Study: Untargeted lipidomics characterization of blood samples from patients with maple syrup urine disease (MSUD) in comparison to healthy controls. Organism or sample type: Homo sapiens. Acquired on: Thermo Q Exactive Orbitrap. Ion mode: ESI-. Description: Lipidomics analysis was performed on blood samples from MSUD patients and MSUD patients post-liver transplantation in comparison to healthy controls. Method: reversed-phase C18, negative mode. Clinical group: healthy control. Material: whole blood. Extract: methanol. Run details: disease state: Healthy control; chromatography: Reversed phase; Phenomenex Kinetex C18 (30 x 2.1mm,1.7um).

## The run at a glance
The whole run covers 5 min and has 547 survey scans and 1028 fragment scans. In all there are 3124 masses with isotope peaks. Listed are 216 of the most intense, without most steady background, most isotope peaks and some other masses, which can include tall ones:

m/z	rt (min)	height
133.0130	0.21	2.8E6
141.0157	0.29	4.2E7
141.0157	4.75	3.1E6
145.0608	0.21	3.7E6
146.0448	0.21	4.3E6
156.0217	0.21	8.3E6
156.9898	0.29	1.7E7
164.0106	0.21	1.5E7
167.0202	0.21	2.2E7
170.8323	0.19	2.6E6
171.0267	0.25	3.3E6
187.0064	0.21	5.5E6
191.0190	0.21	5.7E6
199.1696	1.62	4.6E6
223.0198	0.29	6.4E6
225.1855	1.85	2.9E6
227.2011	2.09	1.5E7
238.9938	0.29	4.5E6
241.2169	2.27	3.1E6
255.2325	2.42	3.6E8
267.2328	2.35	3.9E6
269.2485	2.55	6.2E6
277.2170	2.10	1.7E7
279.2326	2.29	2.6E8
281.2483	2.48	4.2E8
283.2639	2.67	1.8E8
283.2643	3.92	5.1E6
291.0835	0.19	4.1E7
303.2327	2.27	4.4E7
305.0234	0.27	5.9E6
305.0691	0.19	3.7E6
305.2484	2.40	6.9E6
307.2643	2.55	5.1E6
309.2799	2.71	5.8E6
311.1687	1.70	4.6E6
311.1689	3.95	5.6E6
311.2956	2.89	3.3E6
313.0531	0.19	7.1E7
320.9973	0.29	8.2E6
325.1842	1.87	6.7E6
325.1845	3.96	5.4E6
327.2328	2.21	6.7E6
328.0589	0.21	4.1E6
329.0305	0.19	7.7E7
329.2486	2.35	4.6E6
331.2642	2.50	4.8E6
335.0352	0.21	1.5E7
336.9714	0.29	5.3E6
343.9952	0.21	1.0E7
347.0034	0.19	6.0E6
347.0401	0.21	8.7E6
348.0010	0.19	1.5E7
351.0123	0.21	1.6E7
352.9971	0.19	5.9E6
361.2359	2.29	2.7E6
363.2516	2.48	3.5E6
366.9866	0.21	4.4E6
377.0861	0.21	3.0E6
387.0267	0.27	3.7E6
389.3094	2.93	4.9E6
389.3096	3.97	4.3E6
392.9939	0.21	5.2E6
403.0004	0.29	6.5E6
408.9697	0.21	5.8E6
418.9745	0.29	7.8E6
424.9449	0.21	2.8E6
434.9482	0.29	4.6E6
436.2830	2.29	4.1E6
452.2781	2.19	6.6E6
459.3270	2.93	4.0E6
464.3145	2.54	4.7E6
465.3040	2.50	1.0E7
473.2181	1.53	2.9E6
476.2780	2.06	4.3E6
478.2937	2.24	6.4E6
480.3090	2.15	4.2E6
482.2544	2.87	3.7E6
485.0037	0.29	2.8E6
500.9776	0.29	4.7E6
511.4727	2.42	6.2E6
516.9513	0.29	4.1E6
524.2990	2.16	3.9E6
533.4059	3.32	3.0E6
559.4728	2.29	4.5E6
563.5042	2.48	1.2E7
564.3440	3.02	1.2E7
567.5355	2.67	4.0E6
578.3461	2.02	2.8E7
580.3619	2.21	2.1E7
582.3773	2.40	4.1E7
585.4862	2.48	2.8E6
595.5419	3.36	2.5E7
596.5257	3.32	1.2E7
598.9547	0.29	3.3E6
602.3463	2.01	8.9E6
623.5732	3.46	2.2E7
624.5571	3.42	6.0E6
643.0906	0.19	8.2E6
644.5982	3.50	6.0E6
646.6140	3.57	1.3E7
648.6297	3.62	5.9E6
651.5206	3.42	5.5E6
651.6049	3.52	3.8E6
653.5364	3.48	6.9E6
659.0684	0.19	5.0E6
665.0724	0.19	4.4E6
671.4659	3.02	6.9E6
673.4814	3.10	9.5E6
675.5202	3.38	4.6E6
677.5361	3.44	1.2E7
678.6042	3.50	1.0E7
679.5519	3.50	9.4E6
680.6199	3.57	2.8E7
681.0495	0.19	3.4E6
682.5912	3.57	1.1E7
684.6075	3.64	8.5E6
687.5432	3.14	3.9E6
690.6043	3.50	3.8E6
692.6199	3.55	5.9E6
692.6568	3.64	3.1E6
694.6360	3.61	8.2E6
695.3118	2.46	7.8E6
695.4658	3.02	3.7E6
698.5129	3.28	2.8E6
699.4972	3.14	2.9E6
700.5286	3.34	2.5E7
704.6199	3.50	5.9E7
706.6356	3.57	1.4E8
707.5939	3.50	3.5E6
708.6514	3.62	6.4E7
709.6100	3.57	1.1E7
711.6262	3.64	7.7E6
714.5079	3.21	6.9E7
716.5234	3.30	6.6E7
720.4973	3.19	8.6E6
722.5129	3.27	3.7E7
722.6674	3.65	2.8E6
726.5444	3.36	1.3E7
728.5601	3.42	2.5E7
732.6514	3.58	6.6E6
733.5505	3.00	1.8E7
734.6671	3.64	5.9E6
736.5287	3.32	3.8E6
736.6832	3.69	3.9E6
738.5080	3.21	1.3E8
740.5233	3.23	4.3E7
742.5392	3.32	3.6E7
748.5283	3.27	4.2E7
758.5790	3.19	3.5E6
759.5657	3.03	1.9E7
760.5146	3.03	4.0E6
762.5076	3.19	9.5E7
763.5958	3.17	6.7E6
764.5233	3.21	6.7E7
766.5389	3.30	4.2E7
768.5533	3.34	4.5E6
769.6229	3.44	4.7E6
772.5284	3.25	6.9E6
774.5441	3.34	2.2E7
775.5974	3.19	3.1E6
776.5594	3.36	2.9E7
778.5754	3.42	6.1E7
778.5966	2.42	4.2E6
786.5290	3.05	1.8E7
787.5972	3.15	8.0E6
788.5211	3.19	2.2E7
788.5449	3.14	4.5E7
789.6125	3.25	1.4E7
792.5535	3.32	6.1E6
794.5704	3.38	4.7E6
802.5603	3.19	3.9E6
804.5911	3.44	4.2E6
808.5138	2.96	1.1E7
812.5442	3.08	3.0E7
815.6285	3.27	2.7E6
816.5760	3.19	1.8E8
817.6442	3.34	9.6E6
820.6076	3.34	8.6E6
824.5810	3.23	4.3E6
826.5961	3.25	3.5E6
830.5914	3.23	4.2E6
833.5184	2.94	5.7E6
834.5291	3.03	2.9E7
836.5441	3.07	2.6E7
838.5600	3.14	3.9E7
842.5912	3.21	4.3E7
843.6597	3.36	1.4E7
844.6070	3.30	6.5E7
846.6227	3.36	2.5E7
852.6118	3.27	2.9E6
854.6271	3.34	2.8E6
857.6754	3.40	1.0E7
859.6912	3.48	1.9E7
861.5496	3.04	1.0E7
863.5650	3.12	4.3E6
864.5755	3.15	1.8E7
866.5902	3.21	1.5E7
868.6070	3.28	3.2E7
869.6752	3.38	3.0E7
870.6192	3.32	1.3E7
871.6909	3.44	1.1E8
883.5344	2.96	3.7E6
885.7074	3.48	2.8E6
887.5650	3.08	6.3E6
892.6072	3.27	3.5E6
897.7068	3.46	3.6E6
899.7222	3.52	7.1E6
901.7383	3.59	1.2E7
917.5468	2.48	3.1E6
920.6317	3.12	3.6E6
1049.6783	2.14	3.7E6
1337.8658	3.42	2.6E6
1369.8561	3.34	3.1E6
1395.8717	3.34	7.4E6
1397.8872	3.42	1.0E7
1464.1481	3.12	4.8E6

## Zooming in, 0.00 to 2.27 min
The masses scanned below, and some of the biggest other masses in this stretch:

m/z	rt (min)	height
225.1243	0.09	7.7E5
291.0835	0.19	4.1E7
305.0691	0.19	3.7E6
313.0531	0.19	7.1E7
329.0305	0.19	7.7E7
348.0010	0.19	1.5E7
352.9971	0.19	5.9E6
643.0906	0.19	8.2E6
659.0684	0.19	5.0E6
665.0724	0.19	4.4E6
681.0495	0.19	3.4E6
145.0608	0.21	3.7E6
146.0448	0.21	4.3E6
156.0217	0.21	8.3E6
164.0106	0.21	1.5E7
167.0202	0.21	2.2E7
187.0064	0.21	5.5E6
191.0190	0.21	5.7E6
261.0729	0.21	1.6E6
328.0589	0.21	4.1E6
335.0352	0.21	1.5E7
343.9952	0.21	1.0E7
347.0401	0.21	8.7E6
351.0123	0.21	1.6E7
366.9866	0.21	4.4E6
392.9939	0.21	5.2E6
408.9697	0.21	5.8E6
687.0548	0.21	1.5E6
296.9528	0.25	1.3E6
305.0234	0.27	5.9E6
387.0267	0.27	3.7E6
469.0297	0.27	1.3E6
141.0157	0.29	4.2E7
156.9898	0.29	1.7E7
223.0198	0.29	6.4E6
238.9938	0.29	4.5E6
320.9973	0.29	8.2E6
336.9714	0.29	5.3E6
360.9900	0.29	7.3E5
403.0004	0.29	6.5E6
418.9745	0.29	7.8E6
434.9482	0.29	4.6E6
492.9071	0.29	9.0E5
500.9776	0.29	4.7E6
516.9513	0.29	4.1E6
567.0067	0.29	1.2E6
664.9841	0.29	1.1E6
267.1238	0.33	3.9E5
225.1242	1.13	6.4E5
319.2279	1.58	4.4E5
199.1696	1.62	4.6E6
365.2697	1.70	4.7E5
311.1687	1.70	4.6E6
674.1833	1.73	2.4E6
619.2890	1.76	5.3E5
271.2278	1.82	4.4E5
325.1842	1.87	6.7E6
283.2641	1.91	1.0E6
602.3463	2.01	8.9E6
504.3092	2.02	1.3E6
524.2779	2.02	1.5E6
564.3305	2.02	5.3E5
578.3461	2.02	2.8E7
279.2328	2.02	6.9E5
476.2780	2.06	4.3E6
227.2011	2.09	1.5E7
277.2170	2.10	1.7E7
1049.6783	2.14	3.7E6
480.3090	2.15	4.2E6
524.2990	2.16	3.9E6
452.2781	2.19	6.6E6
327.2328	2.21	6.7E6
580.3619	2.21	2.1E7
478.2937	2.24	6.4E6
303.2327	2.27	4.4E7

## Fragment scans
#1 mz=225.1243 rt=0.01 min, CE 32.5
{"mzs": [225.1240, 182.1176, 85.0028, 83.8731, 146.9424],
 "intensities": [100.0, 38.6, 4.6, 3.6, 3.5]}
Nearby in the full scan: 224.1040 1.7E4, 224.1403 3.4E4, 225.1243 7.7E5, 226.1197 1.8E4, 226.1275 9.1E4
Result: C11H17N2O3-; most likely C11H18N2O3 as [M-H]-. No structure assigned. Estimated probability 0.92.
Assigned peaks:
182.1176 C10H16NO2- (HNCO lost)
225.1240 C11H17N2O3- (precursor)
Ranked candidates for C11H18N2O3 [M-H]-:
pentobarbital, CCCC(C)C1(CC)C(=O)NC(=O)NC1=O 0.48
5-ethyl-5-pentyl-1,3-diazinane-2,4,6-trione, CCCCCC1(CC)C(=O)NC(=O)NC1=O 0.03
5-ethyl-5-pentan-3-yl-1,3-diazinane-2,4,6-trione, CCC(CC)C1(CC)C(=O)NC(=O)NC1=O 0.03
other 0.46

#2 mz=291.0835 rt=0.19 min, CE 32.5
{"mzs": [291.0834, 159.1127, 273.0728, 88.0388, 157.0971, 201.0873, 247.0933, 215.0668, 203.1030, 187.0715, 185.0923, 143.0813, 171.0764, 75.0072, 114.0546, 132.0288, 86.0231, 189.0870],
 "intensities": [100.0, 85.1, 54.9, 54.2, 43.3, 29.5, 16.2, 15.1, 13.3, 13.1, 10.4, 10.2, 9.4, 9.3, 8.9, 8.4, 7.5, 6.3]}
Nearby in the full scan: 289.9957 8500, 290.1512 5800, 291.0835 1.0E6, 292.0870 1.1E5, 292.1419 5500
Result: EDTA, C10H16N2O8, [M-H]-, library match (level 2). SMILES O=C(O)CN(CCN(CC(=O)O)CC(=O)O)CC(=O)O. Belongs to Carboxylic acids and derivatives.
Assigned peaks:
157.0971 C7H13N2O2- (C3H2O6 lost)
159.1127 C7H15N2O2- (C3O6 lost)
171.0764 C7H11N2O3- (C3H4O5 lost)
185.0923 C8H13N2O3- (C2H2O5 lost)
187.0715 C7H11N2O4- (C3H4O4 lost)
189.0870 C7H13N2O4- (C3H2O4 lost)
201.0873 C8H13N2O4- (C2H2O4 lost)
203.1030 C8H15N2O4- (C2O4 lost)
215.0668 C8H11N2O5- (C2H4O3 lost)
247.0933 C9H15N2O6- (CO2 lost)
273.0728 C10H13N2O7- (H2O lost)
291.0834 C10H15N2O8- (precursor)

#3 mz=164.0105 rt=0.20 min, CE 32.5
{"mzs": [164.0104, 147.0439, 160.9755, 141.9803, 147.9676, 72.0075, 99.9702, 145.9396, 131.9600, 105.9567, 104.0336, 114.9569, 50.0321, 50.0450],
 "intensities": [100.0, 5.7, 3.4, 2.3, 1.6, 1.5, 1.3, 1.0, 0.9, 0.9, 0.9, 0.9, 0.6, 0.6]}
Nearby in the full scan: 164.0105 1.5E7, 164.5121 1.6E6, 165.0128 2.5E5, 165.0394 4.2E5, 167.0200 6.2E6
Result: Likely multiply charged ion. This ion alone may not settle the call. Estimated probability 0.90.

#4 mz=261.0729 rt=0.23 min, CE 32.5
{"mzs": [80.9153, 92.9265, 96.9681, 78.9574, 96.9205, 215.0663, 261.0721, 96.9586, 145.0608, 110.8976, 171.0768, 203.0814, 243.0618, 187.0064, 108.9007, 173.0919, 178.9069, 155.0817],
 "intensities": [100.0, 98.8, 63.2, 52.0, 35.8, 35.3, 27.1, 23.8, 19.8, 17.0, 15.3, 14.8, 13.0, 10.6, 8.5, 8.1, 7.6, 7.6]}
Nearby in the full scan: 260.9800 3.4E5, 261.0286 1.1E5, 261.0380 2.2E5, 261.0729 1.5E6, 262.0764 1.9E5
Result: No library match. Formula: undetermined. Neutral losses: H2O to 243.0618, CH2O2 to 215.0663.

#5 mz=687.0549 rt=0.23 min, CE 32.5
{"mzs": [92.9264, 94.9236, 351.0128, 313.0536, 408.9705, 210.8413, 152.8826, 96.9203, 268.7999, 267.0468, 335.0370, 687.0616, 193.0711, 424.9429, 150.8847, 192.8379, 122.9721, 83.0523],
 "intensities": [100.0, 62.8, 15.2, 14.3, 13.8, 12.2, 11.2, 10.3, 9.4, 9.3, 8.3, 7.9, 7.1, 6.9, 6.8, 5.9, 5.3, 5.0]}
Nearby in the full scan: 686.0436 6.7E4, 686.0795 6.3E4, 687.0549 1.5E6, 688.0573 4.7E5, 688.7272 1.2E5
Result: Likely inorganic or metal-containing ion. Estimated probability 0.65.

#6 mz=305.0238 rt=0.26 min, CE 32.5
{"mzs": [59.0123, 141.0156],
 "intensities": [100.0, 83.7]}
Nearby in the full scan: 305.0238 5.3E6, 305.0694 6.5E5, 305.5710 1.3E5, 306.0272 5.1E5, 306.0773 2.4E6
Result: Reads as salt cluster ion (C8H12O8Na3-). Estimated probability 0.97.

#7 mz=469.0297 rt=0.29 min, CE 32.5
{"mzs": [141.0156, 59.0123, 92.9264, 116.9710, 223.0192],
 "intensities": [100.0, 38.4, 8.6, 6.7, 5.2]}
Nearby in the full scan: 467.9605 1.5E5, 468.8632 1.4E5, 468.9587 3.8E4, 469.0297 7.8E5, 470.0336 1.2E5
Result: Reads as salt cluster ion (C12H18O12Na5-). Estimated probability 0.92.

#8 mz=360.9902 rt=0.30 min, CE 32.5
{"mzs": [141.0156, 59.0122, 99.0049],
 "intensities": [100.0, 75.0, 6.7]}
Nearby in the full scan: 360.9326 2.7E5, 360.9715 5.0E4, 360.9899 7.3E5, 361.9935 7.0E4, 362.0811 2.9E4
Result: Reads as salt cluster ion (C8H13O9Na3K-). Estimated probability 0.94.

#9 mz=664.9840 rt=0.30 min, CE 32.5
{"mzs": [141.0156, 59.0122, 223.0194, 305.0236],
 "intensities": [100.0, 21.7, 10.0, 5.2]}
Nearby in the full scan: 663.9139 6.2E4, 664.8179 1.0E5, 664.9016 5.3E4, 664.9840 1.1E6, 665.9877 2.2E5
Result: Reads as salt cluster ion (C16H24O16Na5K2-). Estimated probability 0.86.

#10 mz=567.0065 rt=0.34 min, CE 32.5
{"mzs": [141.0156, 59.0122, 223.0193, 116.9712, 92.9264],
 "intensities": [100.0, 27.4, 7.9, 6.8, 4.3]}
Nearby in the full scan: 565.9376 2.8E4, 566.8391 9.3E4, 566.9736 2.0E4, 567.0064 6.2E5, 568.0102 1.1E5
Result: Reads as salt cluster ion (C12H21O16PNa5-). Estimated probability 0.65.

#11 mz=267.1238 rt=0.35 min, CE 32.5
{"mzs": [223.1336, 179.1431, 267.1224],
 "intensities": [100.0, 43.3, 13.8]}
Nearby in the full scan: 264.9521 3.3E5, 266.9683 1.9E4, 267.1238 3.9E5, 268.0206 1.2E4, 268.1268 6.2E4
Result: C14H19O5-; most likely C14H20O5 as [M-H]-. No structure assigned. Estimated probability 0.92.
Assigned peaks:
179.1431 C12H19O- (C2O4 lost)
223.1336 C13H19O3- (CO2 lost)
267.1224 C14H19O5- (precursor)
Ranked candidates for C14H20O5 [M-H]-:
CCCCCc1oc(CCC(=O)O)c(C(=O)O)c1C 0.16
other 0.84

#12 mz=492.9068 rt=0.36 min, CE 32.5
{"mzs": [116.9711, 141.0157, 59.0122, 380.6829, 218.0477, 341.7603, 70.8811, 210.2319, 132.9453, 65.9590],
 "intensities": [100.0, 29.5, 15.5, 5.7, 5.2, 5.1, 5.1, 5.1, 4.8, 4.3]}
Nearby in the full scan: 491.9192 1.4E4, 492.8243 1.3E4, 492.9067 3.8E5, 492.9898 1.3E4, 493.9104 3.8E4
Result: Likely inorganic or metal-containing ion. Estimated probability 0.65.

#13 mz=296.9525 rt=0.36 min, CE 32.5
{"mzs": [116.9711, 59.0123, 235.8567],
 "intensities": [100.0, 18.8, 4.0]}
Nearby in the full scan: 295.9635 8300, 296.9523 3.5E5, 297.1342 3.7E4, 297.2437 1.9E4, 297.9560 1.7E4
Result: Likely inorganic or metal-containing ion. Estimated probability 0.65.

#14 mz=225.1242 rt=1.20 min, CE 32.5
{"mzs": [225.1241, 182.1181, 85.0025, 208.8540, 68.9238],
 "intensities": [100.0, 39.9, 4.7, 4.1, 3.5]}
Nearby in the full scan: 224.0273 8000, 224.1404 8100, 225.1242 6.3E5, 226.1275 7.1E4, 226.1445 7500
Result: C11H17N2O3-; most likely C11H18N2O3 as [M-H]-. No structure assigned. Estimated probability 0.91.
Assigned peaks:
182.1181 C10H16NO2- (HNCO lost)
225.1241 C11H17N2O3- (precursor)
Ranked candidates for C11H18N2O3 [M-H]-:
pentobarbital, CCCC(C)C1(CC)C(=O)NC(=O)NC1=O 0.48
5-ethyl-5-pentyl-1,3-diazinane-2,4,6-trione, CCCCCC1(CC)C(=O)NC(=O)NC1=O 0.04
5-ethyl-5-pentan-3-yl-1,3-diazinane-2,4,6-trione, CCC(CC)C1(CC)C(=O)NC(=O)NC1=O 0.03
other 0.45

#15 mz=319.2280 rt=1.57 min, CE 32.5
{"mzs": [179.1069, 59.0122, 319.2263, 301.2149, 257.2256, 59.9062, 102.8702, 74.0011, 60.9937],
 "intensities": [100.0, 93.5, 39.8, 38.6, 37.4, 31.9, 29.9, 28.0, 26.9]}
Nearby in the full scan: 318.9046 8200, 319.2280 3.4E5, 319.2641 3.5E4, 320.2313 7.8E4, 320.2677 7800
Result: Composition C20H31O3-; not identified further. This scan alone may not settle the call.

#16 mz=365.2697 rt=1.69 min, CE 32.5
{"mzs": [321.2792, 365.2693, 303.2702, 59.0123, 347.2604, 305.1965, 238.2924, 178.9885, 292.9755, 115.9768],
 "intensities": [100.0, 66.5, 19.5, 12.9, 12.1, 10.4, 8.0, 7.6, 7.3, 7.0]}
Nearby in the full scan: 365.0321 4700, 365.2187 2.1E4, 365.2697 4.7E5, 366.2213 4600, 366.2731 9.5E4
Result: C22H37O4-; most likely C22H38O4 as [M-H]-. No structure assigned. Estimated probability 0.94.
Assigned peaks:
321.2792 C21H37O2- (CO2 lost)
365.2693 C22H37O4- (precursor)

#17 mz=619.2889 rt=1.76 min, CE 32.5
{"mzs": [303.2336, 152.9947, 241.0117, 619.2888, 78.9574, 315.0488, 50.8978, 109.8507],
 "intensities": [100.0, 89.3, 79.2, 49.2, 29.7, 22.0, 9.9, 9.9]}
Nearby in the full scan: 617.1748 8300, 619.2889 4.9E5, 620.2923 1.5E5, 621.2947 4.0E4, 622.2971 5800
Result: LPI 20:4, C29H49O12P, [M-H]-; lysophosphatidylinositol by its class-specific fragments.
Assigned peaks:
152.9947 C3H6O5P-
241.0117 C6H10O8P-
315.0488 C9H16O10P-
619.2888 C29H48O12P- (precursor)

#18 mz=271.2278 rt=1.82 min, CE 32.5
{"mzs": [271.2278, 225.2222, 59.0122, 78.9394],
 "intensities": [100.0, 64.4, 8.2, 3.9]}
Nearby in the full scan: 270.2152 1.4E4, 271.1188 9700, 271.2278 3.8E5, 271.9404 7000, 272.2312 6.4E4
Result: Composition C16H31O3-; not identified further. Estimated probability 1.00. Likely class: Fatty Acyls.
Assigned peaks:
225.2222 C15H29O- (CH2O2 lost)
271.2278 C16H31O3- (precursor)

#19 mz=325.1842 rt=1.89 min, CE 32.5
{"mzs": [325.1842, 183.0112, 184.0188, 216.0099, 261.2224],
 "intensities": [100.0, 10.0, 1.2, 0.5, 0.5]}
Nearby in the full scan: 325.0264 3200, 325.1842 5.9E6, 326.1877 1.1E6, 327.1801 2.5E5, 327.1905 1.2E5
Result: C18H29O3S-; most likely C18H30O3S as [M-H]-. No structure assigned. Estimated probability 0.98. Likely class: Benzene and substituted derivatives.
Assigned peaks:
183.0112 C8H7O3S- (C10H22 lost)
184.0188 C8H8O3S-•
261.2224 C18H29O- (O2S lost)
325.1842 C18H29O3S- (precursor)
Ranked candidates for C18H30O3S [M-H]-:
4-dodecan-3-ylbenzenesulfonic acid, CCCCCCCCCC(CC)c1ccc(S(=O)(=O)O)cc1 0.09
4-dodecan-6-ylbenzenesulfonic acid, CCCCCCC(CCCCC)c1ccc(S(=O)(=O)O)cc1 0.09
4-dodecan-2-ylbenzenesulfonic acid, CCCCCCCCCCC(C)c1ccc(S(=O)(=O)O)cc1 0.06
Dodecylbenzenesulfonic acid, CCCCCCCCCCCCc1ccc(S(=O)(=O)O)cc1 0.05
other 0.71

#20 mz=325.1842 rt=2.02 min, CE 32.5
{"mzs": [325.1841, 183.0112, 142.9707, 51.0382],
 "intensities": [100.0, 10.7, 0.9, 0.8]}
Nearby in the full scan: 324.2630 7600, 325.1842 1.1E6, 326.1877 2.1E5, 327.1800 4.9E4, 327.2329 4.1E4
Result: C18H29O3S-; most likely C18H30O3S as [M-H]-. No structure assigned. Estimated probability 0.82. Likely class: Benzene and substituted derivatives.
Assigned peaks:
183.0112 C8H7O3S- (C10H22 lost)
325.1841 C18H29O3S- (precursor)

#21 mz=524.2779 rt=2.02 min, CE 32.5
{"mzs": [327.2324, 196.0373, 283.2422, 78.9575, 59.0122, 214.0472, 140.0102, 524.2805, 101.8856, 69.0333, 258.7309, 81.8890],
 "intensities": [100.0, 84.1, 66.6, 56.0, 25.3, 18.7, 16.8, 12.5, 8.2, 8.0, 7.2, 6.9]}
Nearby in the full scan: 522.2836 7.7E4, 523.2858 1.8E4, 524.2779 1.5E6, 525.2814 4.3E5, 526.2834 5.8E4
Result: [M-H]- of LPE 22:6, C27H44NO7P (rule-based lipid annotation). Double-bond position and branching are not determined.
Assigned peaks:
196.0373 C5H11NO5P-
283.2422 C21H31-
327.2324 C22H31O2- (C5H12NO5P lost)
524.2805 C27H43NO7P- (precursor)

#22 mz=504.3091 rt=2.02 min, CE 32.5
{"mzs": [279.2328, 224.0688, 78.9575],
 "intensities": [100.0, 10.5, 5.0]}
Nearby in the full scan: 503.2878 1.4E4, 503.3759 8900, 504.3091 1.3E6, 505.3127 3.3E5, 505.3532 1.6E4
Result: C25H47NO7P-; most likely C25H48NO7P as [M-H]-. No structure assigned. Estimated probability 0.99. Likely class: Glycerophospholipids.
Assigned peaks:
224.0688 C7H15NO5P-
279.2328 C18H31O2-
Ranked candidates for C25H48NO7P [M-H]-:
CCCCCC=CCC=CCCCCCCCC(=O)OCC(O)COP(=O)(O)OCCN(C)C (in silico) 0.13
CCCCCC=CCC=CCCCCCCCC(=O)OC(CO)COP(=O)(O)OCCN(C)C 0.13
other 0.74

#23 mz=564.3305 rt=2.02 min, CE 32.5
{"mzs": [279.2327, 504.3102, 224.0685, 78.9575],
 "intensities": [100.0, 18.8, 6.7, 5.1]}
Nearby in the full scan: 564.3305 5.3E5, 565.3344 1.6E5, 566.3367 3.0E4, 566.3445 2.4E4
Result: Appears at about the same time as scan 22, and the two masses fit one molecule, C25H48NO7P, as [M-H]- there and [M+CH3COO]- here. Going by this scan only: Level 3: LPC 18:2 | C26H50NO7P | [M+HCOO]-. Double-bond position and branching are not determined.
Assigned peaks:
224.0685 C7H15NO5P-
279.2327 C18H31O2-
504.3102 C25H47NO7P- (C2H4O2 lost)

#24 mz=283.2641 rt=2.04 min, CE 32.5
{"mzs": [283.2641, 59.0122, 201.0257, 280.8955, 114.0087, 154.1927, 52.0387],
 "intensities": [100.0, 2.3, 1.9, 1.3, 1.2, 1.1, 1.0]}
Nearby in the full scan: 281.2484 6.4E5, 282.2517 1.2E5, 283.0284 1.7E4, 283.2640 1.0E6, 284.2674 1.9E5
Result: C18H35O2-; most likely C18H36O2 as [M-H]-. No structure assigned.

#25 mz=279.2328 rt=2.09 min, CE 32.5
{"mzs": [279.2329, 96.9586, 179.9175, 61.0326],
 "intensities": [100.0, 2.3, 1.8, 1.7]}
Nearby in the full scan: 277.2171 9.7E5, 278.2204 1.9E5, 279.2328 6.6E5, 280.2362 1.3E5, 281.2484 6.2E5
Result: Composition C18H31O2-; not identified further. May be an in-source fragment.

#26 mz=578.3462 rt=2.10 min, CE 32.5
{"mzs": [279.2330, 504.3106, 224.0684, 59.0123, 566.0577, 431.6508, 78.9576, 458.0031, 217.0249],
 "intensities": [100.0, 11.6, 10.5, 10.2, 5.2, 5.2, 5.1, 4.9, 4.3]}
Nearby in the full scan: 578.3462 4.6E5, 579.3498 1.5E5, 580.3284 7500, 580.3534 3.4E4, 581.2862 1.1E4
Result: Appears at about the same time as scan 23, and together they fit one molecule, C26H50NO7P, as [M+HCOO]- there and [M+CH3COO]- here. Probably LPC 18:2, C26H50NO7P, as [M+CH3COO]-. Estimated probability 0.85.
Assigned peaks:
224.0684 C7H15NO5P-
279.2330 C18H31O2-

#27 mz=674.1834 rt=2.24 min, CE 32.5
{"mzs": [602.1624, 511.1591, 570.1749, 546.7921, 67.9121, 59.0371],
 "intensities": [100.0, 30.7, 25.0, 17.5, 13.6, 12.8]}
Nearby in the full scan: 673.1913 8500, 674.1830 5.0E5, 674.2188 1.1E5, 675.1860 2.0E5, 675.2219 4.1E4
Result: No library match. Candidate ion formulas, none certain: C30H32N3O15-, score 0.38; C28H37NO16P-, score 0.21.

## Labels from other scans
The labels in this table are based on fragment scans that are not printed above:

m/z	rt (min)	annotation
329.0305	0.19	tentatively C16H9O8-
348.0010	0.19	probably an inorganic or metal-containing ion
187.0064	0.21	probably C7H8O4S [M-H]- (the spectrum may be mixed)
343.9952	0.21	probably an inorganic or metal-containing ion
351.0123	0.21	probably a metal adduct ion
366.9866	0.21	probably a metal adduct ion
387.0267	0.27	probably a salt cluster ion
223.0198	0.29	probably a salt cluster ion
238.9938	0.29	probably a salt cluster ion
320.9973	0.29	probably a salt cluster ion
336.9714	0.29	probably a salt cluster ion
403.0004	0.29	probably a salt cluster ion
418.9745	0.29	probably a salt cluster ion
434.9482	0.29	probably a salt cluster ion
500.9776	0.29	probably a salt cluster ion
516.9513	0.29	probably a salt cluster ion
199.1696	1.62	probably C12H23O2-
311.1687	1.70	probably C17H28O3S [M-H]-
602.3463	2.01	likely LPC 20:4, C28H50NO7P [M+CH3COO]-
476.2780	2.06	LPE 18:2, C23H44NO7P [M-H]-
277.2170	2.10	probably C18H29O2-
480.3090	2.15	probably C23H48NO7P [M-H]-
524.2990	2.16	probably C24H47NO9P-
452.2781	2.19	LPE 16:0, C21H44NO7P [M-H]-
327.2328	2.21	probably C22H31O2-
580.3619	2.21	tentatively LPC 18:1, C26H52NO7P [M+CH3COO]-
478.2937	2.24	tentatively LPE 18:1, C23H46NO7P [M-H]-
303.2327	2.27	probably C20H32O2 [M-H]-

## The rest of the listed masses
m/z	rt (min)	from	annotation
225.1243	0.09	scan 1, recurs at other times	probably C11H18N2O3 [M-H]- (perhaps background, or a peak's tail)
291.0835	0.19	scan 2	putatively EDTA, C10H16N2O8 [M-H]-, usually a lab contaminant
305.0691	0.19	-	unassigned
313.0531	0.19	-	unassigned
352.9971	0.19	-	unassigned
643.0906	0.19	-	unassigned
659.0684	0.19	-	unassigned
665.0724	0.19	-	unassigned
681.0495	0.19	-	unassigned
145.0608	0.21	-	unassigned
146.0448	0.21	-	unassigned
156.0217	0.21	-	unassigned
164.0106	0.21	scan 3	probably a multiply charged ion
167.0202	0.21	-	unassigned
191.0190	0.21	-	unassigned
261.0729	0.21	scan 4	unassigned
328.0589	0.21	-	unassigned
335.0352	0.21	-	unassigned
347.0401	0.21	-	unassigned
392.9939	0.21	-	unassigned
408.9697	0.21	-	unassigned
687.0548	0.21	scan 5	probably an inorganic or metal-containing ion
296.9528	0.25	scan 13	probably an inorganic or metal-containing ion
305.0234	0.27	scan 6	probably a salt cluster ion
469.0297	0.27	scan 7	probably a salt cluster ion
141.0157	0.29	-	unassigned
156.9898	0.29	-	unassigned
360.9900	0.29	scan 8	probably a salt cluster ion
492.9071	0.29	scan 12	probably an inorganic or metal-containing ion
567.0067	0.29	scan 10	probably a salt cluster ion
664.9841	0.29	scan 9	probably a salt cluster ion
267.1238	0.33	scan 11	probably C14H20O5 [M-H]-
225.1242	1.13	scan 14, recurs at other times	probably C11H18N2O3 [M-H]- (perhaps background, or a peak's tail)
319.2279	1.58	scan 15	probably C20H31O3-
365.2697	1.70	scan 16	probably C22H38O4 [M-H]-
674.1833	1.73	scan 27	unassigned
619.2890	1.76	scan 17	LPI 20:4, C29H49O12P [M-H]-
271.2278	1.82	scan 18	C16H31O3-
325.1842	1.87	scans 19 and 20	probably C18H30O3S [M-H]-
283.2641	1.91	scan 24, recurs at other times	probably C18H36O2 [M-H]- (perhaps background, or a peak's tail)
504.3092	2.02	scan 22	probably C25H48NO7P [M-H]-
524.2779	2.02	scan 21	LPE 22:6, C27H44NO7P [M-H]-
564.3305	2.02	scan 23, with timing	probably [M+HCOO]- of the molecule that gives 578.3461 (likely LPC 18:2)
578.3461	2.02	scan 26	likely LPC 18:2, C26H50NO7P [M+CH3COO]-
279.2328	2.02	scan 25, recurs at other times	probably C18H31O2- (perhaps background, or a peak's tail)
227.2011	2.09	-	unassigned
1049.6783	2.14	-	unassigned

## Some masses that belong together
- At 2.02 min, 2 masses probably come from one molecule, likely LPC 18:2 (C26H50NO7P): 578.3461 [M+CH3COO]- and 564.3305 [M+HCOO]-.